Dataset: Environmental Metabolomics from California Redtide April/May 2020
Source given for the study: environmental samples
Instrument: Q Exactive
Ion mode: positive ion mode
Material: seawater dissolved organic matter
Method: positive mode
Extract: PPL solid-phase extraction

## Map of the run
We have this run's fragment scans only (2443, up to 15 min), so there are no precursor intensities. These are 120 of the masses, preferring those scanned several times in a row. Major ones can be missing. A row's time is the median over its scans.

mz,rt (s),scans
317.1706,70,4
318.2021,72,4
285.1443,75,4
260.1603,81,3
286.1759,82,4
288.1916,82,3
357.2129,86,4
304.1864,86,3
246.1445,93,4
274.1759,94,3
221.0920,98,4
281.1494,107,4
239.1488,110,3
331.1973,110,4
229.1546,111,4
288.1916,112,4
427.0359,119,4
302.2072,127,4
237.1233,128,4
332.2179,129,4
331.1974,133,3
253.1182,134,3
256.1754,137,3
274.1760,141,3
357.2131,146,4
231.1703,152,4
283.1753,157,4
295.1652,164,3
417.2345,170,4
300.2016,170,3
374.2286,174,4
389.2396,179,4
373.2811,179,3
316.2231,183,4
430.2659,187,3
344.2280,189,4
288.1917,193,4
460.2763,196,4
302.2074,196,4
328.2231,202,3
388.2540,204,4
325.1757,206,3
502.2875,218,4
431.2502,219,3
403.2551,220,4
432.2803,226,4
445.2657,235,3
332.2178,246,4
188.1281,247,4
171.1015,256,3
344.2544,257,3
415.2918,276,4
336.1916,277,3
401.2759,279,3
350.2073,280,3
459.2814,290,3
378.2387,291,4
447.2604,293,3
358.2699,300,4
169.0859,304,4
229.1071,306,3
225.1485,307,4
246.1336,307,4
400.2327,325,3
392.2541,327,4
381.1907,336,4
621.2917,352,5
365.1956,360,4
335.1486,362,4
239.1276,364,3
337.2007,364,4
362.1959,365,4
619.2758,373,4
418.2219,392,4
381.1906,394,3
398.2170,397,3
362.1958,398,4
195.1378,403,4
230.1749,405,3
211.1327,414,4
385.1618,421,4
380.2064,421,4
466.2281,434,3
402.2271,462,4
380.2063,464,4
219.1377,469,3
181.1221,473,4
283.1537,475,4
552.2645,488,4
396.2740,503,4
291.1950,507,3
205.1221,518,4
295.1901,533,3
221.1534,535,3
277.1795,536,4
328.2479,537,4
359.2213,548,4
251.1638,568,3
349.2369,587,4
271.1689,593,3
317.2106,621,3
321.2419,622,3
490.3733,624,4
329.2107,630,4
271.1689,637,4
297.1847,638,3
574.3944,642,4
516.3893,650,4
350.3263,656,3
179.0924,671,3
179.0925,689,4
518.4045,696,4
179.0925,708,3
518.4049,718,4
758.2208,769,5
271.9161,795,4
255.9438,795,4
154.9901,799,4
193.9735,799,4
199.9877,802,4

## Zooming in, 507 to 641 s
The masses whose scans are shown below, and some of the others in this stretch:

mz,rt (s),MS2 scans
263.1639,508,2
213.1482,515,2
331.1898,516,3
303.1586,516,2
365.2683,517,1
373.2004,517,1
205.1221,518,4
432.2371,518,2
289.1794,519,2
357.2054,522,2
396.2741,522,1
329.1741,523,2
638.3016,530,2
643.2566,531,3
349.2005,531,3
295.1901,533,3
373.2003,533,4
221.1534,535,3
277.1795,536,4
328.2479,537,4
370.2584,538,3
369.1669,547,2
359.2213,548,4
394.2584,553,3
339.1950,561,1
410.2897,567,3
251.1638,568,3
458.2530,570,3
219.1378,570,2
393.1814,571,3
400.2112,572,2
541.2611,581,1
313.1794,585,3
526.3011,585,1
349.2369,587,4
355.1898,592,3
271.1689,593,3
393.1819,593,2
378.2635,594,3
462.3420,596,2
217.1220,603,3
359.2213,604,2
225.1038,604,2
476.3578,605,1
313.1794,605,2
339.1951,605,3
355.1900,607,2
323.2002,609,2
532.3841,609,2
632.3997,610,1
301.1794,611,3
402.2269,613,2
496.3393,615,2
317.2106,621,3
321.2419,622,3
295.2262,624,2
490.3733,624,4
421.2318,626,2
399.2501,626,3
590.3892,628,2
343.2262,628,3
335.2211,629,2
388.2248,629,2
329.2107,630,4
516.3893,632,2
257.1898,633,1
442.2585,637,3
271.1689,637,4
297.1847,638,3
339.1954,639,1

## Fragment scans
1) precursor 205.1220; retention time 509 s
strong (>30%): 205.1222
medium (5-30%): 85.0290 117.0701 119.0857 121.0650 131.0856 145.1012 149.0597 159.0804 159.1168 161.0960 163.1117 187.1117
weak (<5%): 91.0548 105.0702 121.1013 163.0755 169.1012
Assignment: Ion formula C13H17O2+; adduct and structure open.
Peak assignments:
205.1222: C13H17O2+ precursor
187.1117: C13H15O+ (loss of H2O)
169.1012: C13H13+ (loss of 2 H2O)
163.1117: C11H15O+ (loss of C2H2O)
163.0755: C10H11O2+ (loss of C3H6)
161.0960: C11H13O+ (loss of C2H4O)
159.1168: C12H15+ (loss of CH2O2)
159.0804: C11H11O+ (loss of C2H6O)
149.0597: C9H9O2+ (loss of C4H8)
145.1012: C11H13+ (loss of C2H4O2)
131.0856: C10H11+ (loss of C3H6O2)
121.1013: C9H13+ (loss of C4H4O2)
121.0650: C8H9O+ (loss of C5H8O)
119.0857: C9H11+ (loss of C4H6O2)
117.0701: C9H9+ (loss of C4H8O2)
105.0702: C8H9+
91.0548: C7H7+
85.0290: C4H5O2+

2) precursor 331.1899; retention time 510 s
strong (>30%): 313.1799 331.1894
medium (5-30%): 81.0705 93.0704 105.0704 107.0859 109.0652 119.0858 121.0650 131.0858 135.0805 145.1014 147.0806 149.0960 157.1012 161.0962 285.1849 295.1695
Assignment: Ion formula C20H27O4+; adduct and structure open.
Peak assignments:
331.1894: C20H27O4+ precursor
313.1799: C20H25O3+ (loss of H2O)
295.1695: C20H23O2+ (loss of 2 H2O)
285.1849: C19H25O2+ (loss of CH2O2)
161.0962: C11H13O+
157.1012: C12H13+
149.0960: C10H13O+
147.0806: C10H11O+
145.1014: C11H13+
135.0805: C9H11O+
131.0858: C10H11+
121.0650: C8H9O+
119.0858: C9H11+
109.0652: C7H9O+
107.0859: C8H11+
105.0704: C8H9+
93.0704: C7H9+
81.0705: C6H9+

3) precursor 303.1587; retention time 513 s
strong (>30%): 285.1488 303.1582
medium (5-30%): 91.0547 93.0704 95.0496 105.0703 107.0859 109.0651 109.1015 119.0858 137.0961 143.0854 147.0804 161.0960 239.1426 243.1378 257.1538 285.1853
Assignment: Ion formula C18H23O4+; adduct and structure open.
Peak assignments:
303.1582: C18H23O4+ precursor
285.1488: C18H21O3+ (loss of H2O)
257.1538: C17H21O2+ (loss of CH2O2)
243.1378: C16H19O2+ (loss of C2H4O2)
239.1426: C17H19O+ (loss of CH2O2 + H2O)
161.0960: C11H13O+
147.0804: C10H11O+
143.0854: C11H11+
137.0961: C9H13O+
119.0858: C9H11+
109.1015: C8H13+
109.0651: C7H9O+
107.0859: C8H11+
105.0703: C8H9+
95.0496: C6H7O+
93.0704: C7H9+
91.0547: C7H7+

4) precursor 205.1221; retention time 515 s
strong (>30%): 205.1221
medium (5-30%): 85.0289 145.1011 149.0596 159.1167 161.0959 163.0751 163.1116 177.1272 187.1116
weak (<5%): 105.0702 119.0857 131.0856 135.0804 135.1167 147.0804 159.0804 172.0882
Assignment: Ion formula C13H17O2+; adduct and structure open.
Peak assignments:
205.1221: C13H17O2+ precursor
187.1116: C13H15O+ (loss of H2O)
177.1272: C12H17O+ (loss of CO)
172.0882: C12H12O+•
163.1116: C11H15O+ (loss of C2H2O)
163.0751: C10H11O2+ (loss of C3H6)
161.0959: C11H13O+ (loss of C2H4O)
159.1167: C12H15+ (loss of CH2O2)
159.0804: C11H11O+ (loss of C2H6O)
149.0596: C9H9O2+ (loss of C4H8)
147.0804: C10H11O+ (loss of C3H6O)
145.1011: C11H13+ (loss of C2H4O2)
135.1167: C10H15+ (loss of C3H2O2)
135.0804: C9H11O+ (loss of C4H6O)
131.0856: C10H11+ (loss of C3H6O2)
119.0857: C9H11+ (loss of C4H6O2)
105.0702: C8H9+
85.0289: C4H5O2+

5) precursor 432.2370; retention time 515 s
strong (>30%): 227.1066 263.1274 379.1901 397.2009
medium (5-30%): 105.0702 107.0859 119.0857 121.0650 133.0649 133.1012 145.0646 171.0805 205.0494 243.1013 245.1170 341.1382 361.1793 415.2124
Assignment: C24H34NO6+; most likely C24H30O6 as [M+NH4]+. No structure assigned.
Peak assignments:
415.2124: C24H31O6+ (loss of NH3)
397.2009: C24H29O5+ (loss of H2O + NH3)
379.1901: C24H27O4+ (loss of 2 H2O + NH3)
361.1793: C24H25O3+
263.1274: C15H19O4+
245.1170: C15H17O3+
243.1013: C15H15O3+
227.1066: C15H15O2+
205.0494: C11H9O4+
171.0805: C12H11O+
145.0646: C10H9O+
133.1012: C10H13+
133.0649: C9H9O+
121.0650: C8H9O+
119.0857: C9H11+
107.0859: C8H11+
105.0702: C8H9+

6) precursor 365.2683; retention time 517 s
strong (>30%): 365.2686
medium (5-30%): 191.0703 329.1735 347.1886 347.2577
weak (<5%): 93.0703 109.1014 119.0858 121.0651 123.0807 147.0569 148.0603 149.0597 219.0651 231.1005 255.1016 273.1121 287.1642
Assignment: Ion formula C22H37O4+; adduct and structure open.
Peak assignments:
365.2686: C22H37O4+ precursor
347.2577: C22H35O3+ (loss of H2O)
191.0703: C11H11O3+
149.0597: C9H9O2+
123.0807: C8H11O+
121.0651: C8H9O+
119.0858: C9H11+
109.1014: C8H13+
93.0703: C7H9+

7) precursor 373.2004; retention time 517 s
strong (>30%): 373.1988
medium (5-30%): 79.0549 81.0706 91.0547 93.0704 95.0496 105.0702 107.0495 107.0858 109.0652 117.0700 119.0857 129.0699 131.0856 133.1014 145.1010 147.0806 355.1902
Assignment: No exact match. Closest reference: 5-[2-(furan-3-yl)ethyl]-8-hydroxy-5,6,8a-trimethyl-3,4,4a,6,7,8-hexahydronaphthalene-1-carboxylic acid, CC1CC(O)C2(C)C(C(=O)O)=CCCC2C1(C)CCc1ccoc1 ([M+H-H2O]+ 315.1955), shifted by +58.0055 (+C2H2O2). Ion formula C22H29O5+. Treat the relationship as a lead only.
Peak assignments:
373.1988: C22H29O5+ precursor
147.0806: C10H11O+
145.1010: C11H13+
133.1014: C10H13+
131.0856: C10H11+
129.0699: C10H9+
119.0857: C9H11+
117.0700: C9H9+
109.0652: C7H9O+
107.0858: C8H11+
107.0495: C7H7O+
105.0702: C8H9+
95.0496: C6H7O+
93.0704: C7H9+
91.0547: C7H7+
81.0706: C6H9+
79.0549: C6H7+

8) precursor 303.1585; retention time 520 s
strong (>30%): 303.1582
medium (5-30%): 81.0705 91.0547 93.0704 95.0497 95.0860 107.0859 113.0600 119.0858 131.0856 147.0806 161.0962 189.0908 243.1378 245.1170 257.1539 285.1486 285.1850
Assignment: Ion formula C18H23O4+; adduct and structure open.
Peak assignments:
303.1582: C18H23O4+ precursor
285.1486: C18H21O3+ (loss of H2O)
257.1539: C17H21O2+ (loss of CH2O2)
245.1170: C15H17O3+ (loss of C3H6O)
243.1378: C16H19O2+ (loss of C2H4O2)
189.0908: C12H13O2+
161.0962: C11H13O+
147.0806: C10H11O+
131.0856: C10H11+
119.0858: C9H11+
113.0600: C6H9O2+
107.0859: C8H11+
95.0860: C7H11+
95.0497: C6H7O+
93.0704: C7H9+
91.0547: C7H7+
81.0705: C6H9+

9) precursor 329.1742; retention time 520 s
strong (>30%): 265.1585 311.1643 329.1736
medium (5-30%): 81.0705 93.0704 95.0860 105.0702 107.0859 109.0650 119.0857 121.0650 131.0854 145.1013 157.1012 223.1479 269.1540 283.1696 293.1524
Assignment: Ion formula C20H25O4+; adduct and structure open.
Peak assignments:
329.1736: C20H25O4+ precursor
311.1643: C20H23O3+ (loss of H2O)
283.1696: C19H23O2+ (loss of CH2O2)
269.1540: C18H21O2+ (loss of C2H4O2)
265.1585: C19H21O+ (loss of CH2O2 + H2O)
223.1479: C17H19+
157.1012: C12H13+
145.1013: C11H13+
131.0854: C10H11+
121.0650: C8H9O+
119.0857: C9H11+
109.0650: C7H9O+
107.0859: C8H11+
105.0702: C8H9+
95.0860: C7H11+
93.0704: C7H9+
81.0705: C6H9+

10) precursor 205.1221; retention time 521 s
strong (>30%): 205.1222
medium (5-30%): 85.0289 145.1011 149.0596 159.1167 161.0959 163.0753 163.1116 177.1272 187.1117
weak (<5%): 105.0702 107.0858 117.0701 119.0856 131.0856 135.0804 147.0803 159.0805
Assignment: Ion formula C13H17O2+; adduct and structure open.
Peak assignments:
205.1222: C13H17O2+ precursor
187.1117: C13H15O+ (loss of H2O)
177.1272: C12H17O+ (loss of CO)
163.1116: C11H15O+ (loss of C2H2O)
163.0753: C10H11O2+ (loss of C3H6)
161.0959: C11H13O+ (loss of C2H4O)
159.1167: C12H15+ (loss of CH2O2)
159.0805: C11H11O+ (loss of C2H6O)
149.0596: C9H9O2+ (loss of C4H8)
147.0803: C10H11O+ (loss of C3H6O)
145.1011: C11H13+ (loss of C2H4O2)
135.0804: C9H11O+ (loss of C4H6O)
131.0856: C10H11+ (loss of C3H6O2)
119.0856: C9H11+ (loss of C4H6O2)
117.0701: C9H9+ (loss of C4H8O2)
107.0858: C8H11+ (loss of C5H6O2)
105.0702: C8H9+
85.0289: C4H5O2+

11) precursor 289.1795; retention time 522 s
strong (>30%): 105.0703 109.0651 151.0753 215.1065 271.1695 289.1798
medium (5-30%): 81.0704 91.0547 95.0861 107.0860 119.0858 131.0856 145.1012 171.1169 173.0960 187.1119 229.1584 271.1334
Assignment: Ion formula C18H25O3+; adduct and structure open.
Peak assignments:
289.1798: C18H25O3+ precursor
271.1695: C18H23O2+ (loss of H2O)
229.1584: C16H21O+ (loss of C2H4O2)
215.1065: C14H15O2+ (loss of C4H10O)
187.1119: C13H15O+
173.0960: C12H13O+
171.1169: C13H15+
151.0753: C9H11O2+
145.1012: C11H13+
131.0856: C10H11+
119.0858: C9H11+
109.0651: C7H9O+
107.0860: C8H11+
105.0703: C8H9+
95.0861: C7H11+
91.0547: C7H7+
81.0704: C6H9+

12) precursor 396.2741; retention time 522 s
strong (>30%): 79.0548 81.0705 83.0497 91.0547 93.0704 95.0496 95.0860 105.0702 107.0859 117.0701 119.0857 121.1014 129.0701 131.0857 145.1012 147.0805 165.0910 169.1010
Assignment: C22H38NO5+; most likely C22H34O5 as [M+NH4]+. No structure assigned.
Peak assignments:
169.1010: C13H13+
165.0910: C10H13O2+
147.0805: C10H11O+
145.1012: C11H13+
131.0857: C10H11+
129.0701: C10H9+
121.1014: C9H13+
119.0857: C9H11+
117.0701: C9H9+
107.0859: C8H11+
105.0702: C8H9+
95.0860: C7H11+
95.0496: C6H7O+
93.0704: C7H9+
91.0547: C7H7+
83.0497: C5H7O+
81.0705: C6H9+
79.0548: C6H7+

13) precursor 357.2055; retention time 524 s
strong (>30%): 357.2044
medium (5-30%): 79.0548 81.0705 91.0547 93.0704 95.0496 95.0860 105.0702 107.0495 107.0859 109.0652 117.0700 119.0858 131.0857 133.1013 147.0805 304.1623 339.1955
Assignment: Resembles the [M+H]+ spectrum of Plomestane (C#CCC12CCC(=O)C=C1CCC1C3CCC(=O)C3(C)CCC12, m/z 311.2006); the precursor differs by +CH2O2. That gives C22H28O4 ([M+H]+). The scaffold is a hypothesis.
Peak assignments:
357.2044: C22H29O4+ precursor
339.1955: C22H27O3+ (loss of H2O)
147.0805: C10H11O+
133.1013: C10H13+
131.0857: C10H11+
119.0858: C9H11+
117.0700: C9H9+
109.0652: C7H9O+
107.0859: C8H11+
107.0495: C7H7O+
105.0702: C8H9+
95.0860: C7H11+
95.0496: C6H7O+
93.0704: C7H9+
91.0547: C7H7+
81.0705: C6H9+
79.0548: C6H7+

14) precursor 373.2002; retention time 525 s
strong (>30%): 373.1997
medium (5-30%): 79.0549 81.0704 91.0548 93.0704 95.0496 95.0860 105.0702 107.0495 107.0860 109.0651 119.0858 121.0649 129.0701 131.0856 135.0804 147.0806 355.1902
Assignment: Ion formula C22H29O5+; adduct and structure open.
Peak assignments:
373.1997: C22H29O5+ precursor
355.1902: C22H27O4+ (loss of H2O)
147.0806: C10H11O+
135.0804: C9H11O+
131.0856: C10H11+
129.0701: C10H9+
121.0649: C8H9O+
119.0858: C9H11+
109.0651: C7H9O+
107.0860: C8H11+
107.0495: C7H7O+
105.0702: C8H9+
95.0860: C7H11+
95.0496: C6H7O+
93.0704: C7H9+
91.0548: C7H7+
81.0704: C6H9+
79.0549: C6H7+

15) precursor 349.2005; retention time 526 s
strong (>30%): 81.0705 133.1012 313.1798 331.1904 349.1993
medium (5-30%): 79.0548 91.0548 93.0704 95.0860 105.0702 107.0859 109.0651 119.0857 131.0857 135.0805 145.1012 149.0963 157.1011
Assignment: Ion formula C20H29O5+; adduct and structure open.
Peak assignments:
349.1993: C20H29O5+ precursor
331.1904: C20H27O4+ (loss of H2O)
313.1798: C20H25O3+ (loss of 2 H2O)
157.1011: C12H13+
149.0963: C10H13O+
145.1012: C11H13+
135.0805: C9H11O+
133.1012: C10H13+
131.0857: C10H11+
119.0857: C9H11+
109.0651: C7H9O+
107.0859: C8H11+
105.0702: C8H9+
95.0860: C7H11+
93.0704: C7H9+
91.0548: C7H7+
81.0705: C6H9+
79.0548: C6H7+

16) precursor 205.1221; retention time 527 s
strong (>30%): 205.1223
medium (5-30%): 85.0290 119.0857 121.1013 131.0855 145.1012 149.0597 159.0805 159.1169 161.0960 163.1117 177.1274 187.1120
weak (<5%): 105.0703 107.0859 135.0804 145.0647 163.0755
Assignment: Ion formula C13H17O2+; adduct and structure open.
Peak assignments:
205.1223: C13H17O2+ precursor
187.1120: C13H15O+ (loss of H2O)
177.1274: C12H17O+ (loss of CO)
163.1117: C11H15O+ (loss of C2H2O)
163.0755: C10H11O2+ (loss of C3H6)
161.0960: C11H13O+ (loss of C2H4O)
159.1169: C12H15+ (loss of CH2O2)
159.0805: C11H11O+ (loss of C2H6O)
149.0597: C9H9O2+ (loss of C4H8)
145.1012: C11H13+ (loss of C2H4O2)
145.0647: C10H9O+ (loss of C3H8O)
135.0804: C9H11O+ (loss of C4H6O)
131.0855: C10H11+ (loss of C3H6O2)
121.1013: C9H13+ (loss of C4H4O2)
119.0857: C9H11+ (loss of C4H6O2)
107.0859: C8H11+ (loss of C5H6O2)
105.0703: C8H9+
85.0290: C4H5O2+

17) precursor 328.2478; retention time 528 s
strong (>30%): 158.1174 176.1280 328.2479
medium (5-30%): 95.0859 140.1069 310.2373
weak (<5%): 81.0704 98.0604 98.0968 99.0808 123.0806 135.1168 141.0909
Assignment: Level 2: C18H33NO4 | [M+H]+ | CC(C)CC1NC(=O)CCCCCCCC(C)OC(=O)CC1O No standard was run, so an isomer is possible.
Peak assignments:
328.2479: C18H34NO4+ precursor
310.2373: C18H32NO3+ (loss of H2O)
176.1280: C8H18NO3+
158.1174: C8H16NO2+
140.1069: C8H14NO+
135.1168: C10H15+
123.0806: C8H11O+

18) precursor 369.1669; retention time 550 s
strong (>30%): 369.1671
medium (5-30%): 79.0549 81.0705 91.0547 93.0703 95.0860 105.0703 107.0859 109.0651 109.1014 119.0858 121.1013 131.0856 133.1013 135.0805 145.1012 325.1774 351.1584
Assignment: C20H26NaO5+; most likely C20H26O5 as [M+Na]+. No structure assigned.
Peak assignments:
369.1671: C20H26NaO5+ precursor
325.1774: C19H26NaO3+ (loss of CO2)
145.1012: C11H13+
135.0805: C9H11O+
133.1013: C10H13+
131.0856: C10H11+
121.1013: C9H13+
119.0858: C9H11+
109.1014: C8H13+
109.0651: C7H9O+
107.0859: C8H11+
105.0703: C8H9+
95.0860: C7H11+
93.0703: C7H9+
91.0547: C7H7+
81.0705: C6H9+
79.0549: C6H7+

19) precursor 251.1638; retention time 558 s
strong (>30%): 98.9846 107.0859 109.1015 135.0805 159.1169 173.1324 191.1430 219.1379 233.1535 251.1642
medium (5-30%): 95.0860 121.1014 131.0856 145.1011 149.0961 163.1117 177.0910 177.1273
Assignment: C15H23O3+; most likely C15H22O3 as [M+H]+. No structure assigned.
Peak assignments:
251.1642: C15H23O3+ precursor
233.1535: C15H21O2+ (loss of H2O)
219.1379: C14H19O2+ (loss of CH4O)
191.1430: C13H19O+ (loss of C2H4O2)
177.1273: C12H17O+ (loss of C3H6O2)
177.0910: C11H13O2+ (loss of C4H10O)
173.1324: C13H17+ (loss of C2H6O3)
163.1117: C11H15O+ (loss of C4H8O2)
159.1169: C12H15+ (loss of C3H8O3)
149.0961: C10H13O+
145.1011: C11H13+
135.0805: C9H11O+
131.0856: C10H11+
121.1014: C9H13+
109.1015: C8H13+
107.0859: C8H11+
95.0860: C7H11+

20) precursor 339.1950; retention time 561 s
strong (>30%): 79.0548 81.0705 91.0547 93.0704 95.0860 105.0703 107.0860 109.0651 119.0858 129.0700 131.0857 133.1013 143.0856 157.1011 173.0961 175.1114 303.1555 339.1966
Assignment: Ion formula C22H27O3+; adduct and structure open.
Peak assignments:
339.1966: C22H27O3+ precursor
175.1114: C12H15O+
173.0961: C12H13O+
157.1011: C12H13+
143.0856: C11H11+
133.1013: C10H13+
131.0857: C10H11+
129.0700: C10H9+
119.0858: C9H11+
109.0651: C7H9O+
107.0860: C8H11+
105.0703: C8H9+
95.0860: C7H11+
93.0704: C7H9+
91.0547: C7H7+
81.0705: C6H9+
79.0548: C6H7+

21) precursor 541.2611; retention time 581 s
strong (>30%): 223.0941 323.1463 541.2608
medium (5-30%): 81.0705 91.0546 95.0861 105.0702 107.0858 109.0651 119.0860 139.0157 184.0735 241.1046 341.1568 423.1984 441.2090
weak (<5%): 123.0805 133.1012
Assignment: C25H42NaO11+; most likely C25H42O11 as [M+Na]+. No structure assigned. This ion alone may not settle the call.
Peak assignments:
541.2608: C25H42NaO11+ precursor
441.2090: C20H34NaO9+
423.1984: C20H32NaO8+
341.1568: C15H26NaO7+
323.1463: C15H24NaO6+
241.1046: C10H18NaO5+
223.0941: C10H16NaO4+
133.1012: C10H13+
123.0805: C8H11O+
119.0860: C9H11+
109.0651: C7H9O+
107.0858: C8H11+
105.0702: C8H9+
95.0861: C7H11+
91.0546: C7H7+
81.0705: C6H9+

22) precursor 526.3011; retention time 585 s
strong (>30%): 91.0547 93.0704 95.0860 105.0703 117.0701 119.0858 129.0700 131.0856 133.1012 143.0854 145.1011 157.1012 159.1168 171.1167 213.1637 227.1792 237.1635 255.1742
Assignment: C27H44NO9+; most likely C27H40O9 as [M+NH4]+. No structure assigned.
Peak assignments:
255.1742: C18H23O+
237.1635: C18H21+
227.1792: C17H23+
213.1637: C16H21+
171.1167: C13H15+
159.1168: C12H15+
157.1012: C12H13+
145.1011: C11H13+
143.0854: C11H11+
133.1012: C10H13+
131.0856: C10H11+
129.0700: C10H9+
119.0858: C9H11+
117.0701: C9H9+
105.0703: C8H9+
95.0860: C7H11+
93.0704: C7H9+
91.0547: C7H7+

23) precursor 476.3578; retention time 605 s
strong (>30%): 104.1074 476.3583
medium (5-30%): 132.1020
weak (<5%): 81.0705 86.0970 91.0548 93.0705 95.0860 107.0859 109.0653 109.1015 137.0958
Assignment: Ion formula probably C25H50NO7+.
Structure candidates for C25H49NO7 [M+H]+, most likely first:
CCCCCCCCCCCCCCC(=O)OCC(O)COC(OCC[N+](C)(C)C)C(=O)[O-], p=27%
none of these, p=73%
Peak assignments:
476.3583: C25H50NO7+ precursor
132.1020: C6H14NO2+
104.1074: C5H14NO+

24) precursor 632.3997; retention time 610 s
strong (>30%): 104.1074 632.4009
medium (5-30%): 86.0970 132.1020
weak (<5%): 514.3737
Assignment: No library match. Tentative formulas, best first: C32H58NO11+, score 0.71. By mass alone: 132.1020 C6H14NO2+, 104.1074 C5H14NO+, 86.0970 C5H12N+.

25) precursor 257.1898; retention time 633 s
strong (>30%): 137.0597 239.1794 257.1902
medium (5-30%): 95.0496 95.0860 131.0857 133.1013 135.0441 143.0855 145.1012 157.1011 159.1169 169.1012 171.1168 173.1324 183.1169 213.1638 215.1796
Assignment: Ion formula C18H25O+; adduct and structure open.
Peak assignments:
257.1902: C18H25O+ precursor
239.1794: C18H23+ (loss of H2O)
215.1796: C16H23+ (loss of C2H2O)
213.1638: C16H21+ (loss of C2H4O)
183.1169: C14H15+ (loss of C4H10O)
173.1324: C13H17+ (loss of C5H8O)
171.1168: C13H15+ (loss of C5H10O)
169.1012: C13H13+ (loss of C5H12O)
159.1169: C12H15+ (loss of C6H10O)
157.1011: C12H13+
145.1012: C11H13+
143.0855: C11H11+
133.1013: C10H13+
131.0857: C10H11+
95.0860: C7H11+
95.0496: C6H7O+

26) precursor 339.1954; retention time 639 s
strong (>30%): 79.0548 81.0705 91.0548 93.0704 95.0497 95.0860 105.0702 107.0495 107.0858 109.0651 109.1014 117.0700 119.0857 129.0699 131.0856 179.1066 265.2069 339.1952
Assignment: Ion formula probably C22H27O3+.
Peak assignments:
339.1952: C22H27O3+ precursor
179.1066: C11H15O2+
131.0856: C10H11+
129.0699: C10H9+
119.0857: C9H11+
117.0700: C9H9+
109.1014: C8H13+
109.0651: C7H9O+
107.0858: C8H11+
107.0495: C7H7O+
105.0702: C8H9+
95.0860: C7H11+
95.0497: C6H7O+
93.0704: C7H9+
91.0548: C7H7+
81.0705: C6H9+
79.0548: C6H7+

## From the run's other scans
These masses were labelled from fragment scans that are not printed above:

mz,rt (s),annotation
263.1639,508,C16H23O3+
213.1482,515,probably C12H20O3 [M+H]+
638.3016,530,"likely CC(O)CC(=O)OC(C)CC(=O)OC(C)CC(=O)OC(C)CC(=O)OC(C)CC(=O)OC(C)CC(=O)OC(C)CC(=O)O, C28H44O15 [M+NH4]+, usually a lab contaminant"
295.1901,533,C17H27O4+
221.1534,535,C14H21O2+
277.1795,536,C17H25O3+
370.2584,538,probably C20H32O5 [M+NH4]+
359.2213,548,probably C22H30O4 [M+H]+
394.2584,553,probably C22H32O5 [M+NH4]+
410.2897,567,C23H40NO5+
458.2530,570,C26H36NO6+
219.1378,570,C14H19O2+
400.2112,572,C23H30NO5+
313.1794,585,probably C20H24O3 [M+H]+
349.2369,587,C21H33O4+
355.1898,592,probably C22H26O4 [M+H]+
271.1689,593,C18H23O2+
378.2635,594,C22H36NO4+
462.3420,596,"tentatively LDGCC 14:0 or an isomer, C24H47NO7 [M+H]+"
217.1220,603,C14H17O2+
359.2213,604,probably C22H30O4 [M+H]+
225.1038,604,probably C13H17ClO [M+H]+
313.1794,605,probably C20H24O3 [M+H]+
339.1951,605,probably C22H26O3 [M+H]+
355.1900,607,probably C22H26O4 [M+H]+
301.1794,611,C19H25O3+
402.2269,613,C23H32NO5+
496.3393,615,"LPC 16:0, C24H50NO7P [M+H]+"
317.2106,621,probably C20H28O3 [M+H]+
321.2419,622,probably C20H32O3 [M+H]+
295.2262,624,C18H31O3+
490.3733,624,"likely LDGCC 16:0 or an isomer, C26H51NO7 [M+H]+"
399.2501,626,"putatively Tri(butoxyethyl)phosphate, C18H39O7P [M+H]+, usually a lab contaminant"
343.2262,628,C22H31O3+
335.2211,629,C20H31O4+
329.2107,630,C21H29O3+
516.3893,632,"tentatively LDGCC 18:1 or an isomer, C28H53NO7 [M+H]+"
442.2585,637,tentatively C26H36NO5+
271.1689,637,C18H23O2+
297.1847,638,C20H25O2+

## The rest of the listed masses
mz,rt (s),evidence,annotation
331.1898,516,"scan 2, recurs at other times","C20H27O4+ (perhaps background, or a peak's tail)"
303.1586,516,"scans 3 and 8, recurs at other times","C18H23O4+ (perhaps background, or a peak's tail)"
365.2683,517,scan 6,C22H37O4+
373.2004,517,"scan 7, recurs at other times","C22H29O5+ (perhaps background, or a peak's tail)"
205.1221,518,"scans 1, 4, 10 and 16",C13H17O2+
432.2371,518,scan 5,probably C24H30O6 [M+NH4]+
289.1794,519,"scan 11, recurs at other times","C18H25O3+ (perhaps background, or a peak's tail)"
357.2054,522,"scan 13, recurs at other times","probably C22H28O4 [M+H]+ (perhaps background, or a peak's tail)"
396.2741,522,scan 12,probably C22H34O5 [M+NH4]+
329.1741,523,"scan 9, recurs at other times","C20H25O4+ (perhaps background, or a peak's tail)"
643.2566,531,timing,"probably [M+Na]+ of the molecule that gives 638.3016 (C28H44O15), usually a lab contaminant"
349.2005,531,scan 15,C20H29O5+
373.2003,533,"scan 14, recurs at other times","C22H29O5+ (perhaps background, or a peak's tail)"
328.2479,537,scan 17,"putatively CC(C)CC1NC(=O)CCCCCCCC(C)OC(=O)CC1O, C18H33NO4 [M+H]+"
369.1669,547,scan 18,probably C20H26O5 [M+Na]+
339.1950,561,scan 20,C22H27O3+
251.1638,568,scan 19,probably C15H22O3 [M+H]+
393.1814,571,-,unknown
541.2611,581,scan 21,probably C25H42O11 [M+Na]+
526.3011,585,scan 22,probably C27H40O9 [M+NH4]+
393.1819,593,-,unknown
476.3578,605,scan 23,tentatively C25H50NO7+
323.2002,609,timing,probably [M+H-2H2O]+ of the molecule that gives 359.2213 (C22H30O4)
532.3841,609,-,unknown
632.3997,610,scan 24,unknown
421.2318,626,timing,"probably [M+Na]+ of the molecule that gives 399.2501 (putatively Tri(butoxyethyl)phosphate), usually a lab contaminant"
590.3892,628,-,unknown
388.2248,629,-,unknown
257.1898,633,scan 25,C18H25O+
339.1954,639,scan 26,tentatively C22H27O3+

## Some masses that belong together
- At 530 s, 2 masses probably come from one molecule, likely CC(O)CC(=O)OC(C)CC(=O)OC(C)CC(=O)OC(C)CC(=O)OC(C)CC(=O)OC(C)CC(=O)OC(C)CC(=O)O (C28H44O15), usually a lab contaminant: 638.3016 [M+NH4]+ and 643.2566 [M+Na]+.
- At 604 s, 2 masses probably come from one molecule, C22H30O4: 359.2213 [M+H]+ and 323.2002 [M+H-2H2O]+.
- At 626 s, 2 masses probably come from one molecule, putatively Tri(butoxyethyl)phosphate (C18H39O7P), usually a lab contaminant: 399.2501 [M+H]+ and 421.2318 [M+Na]+.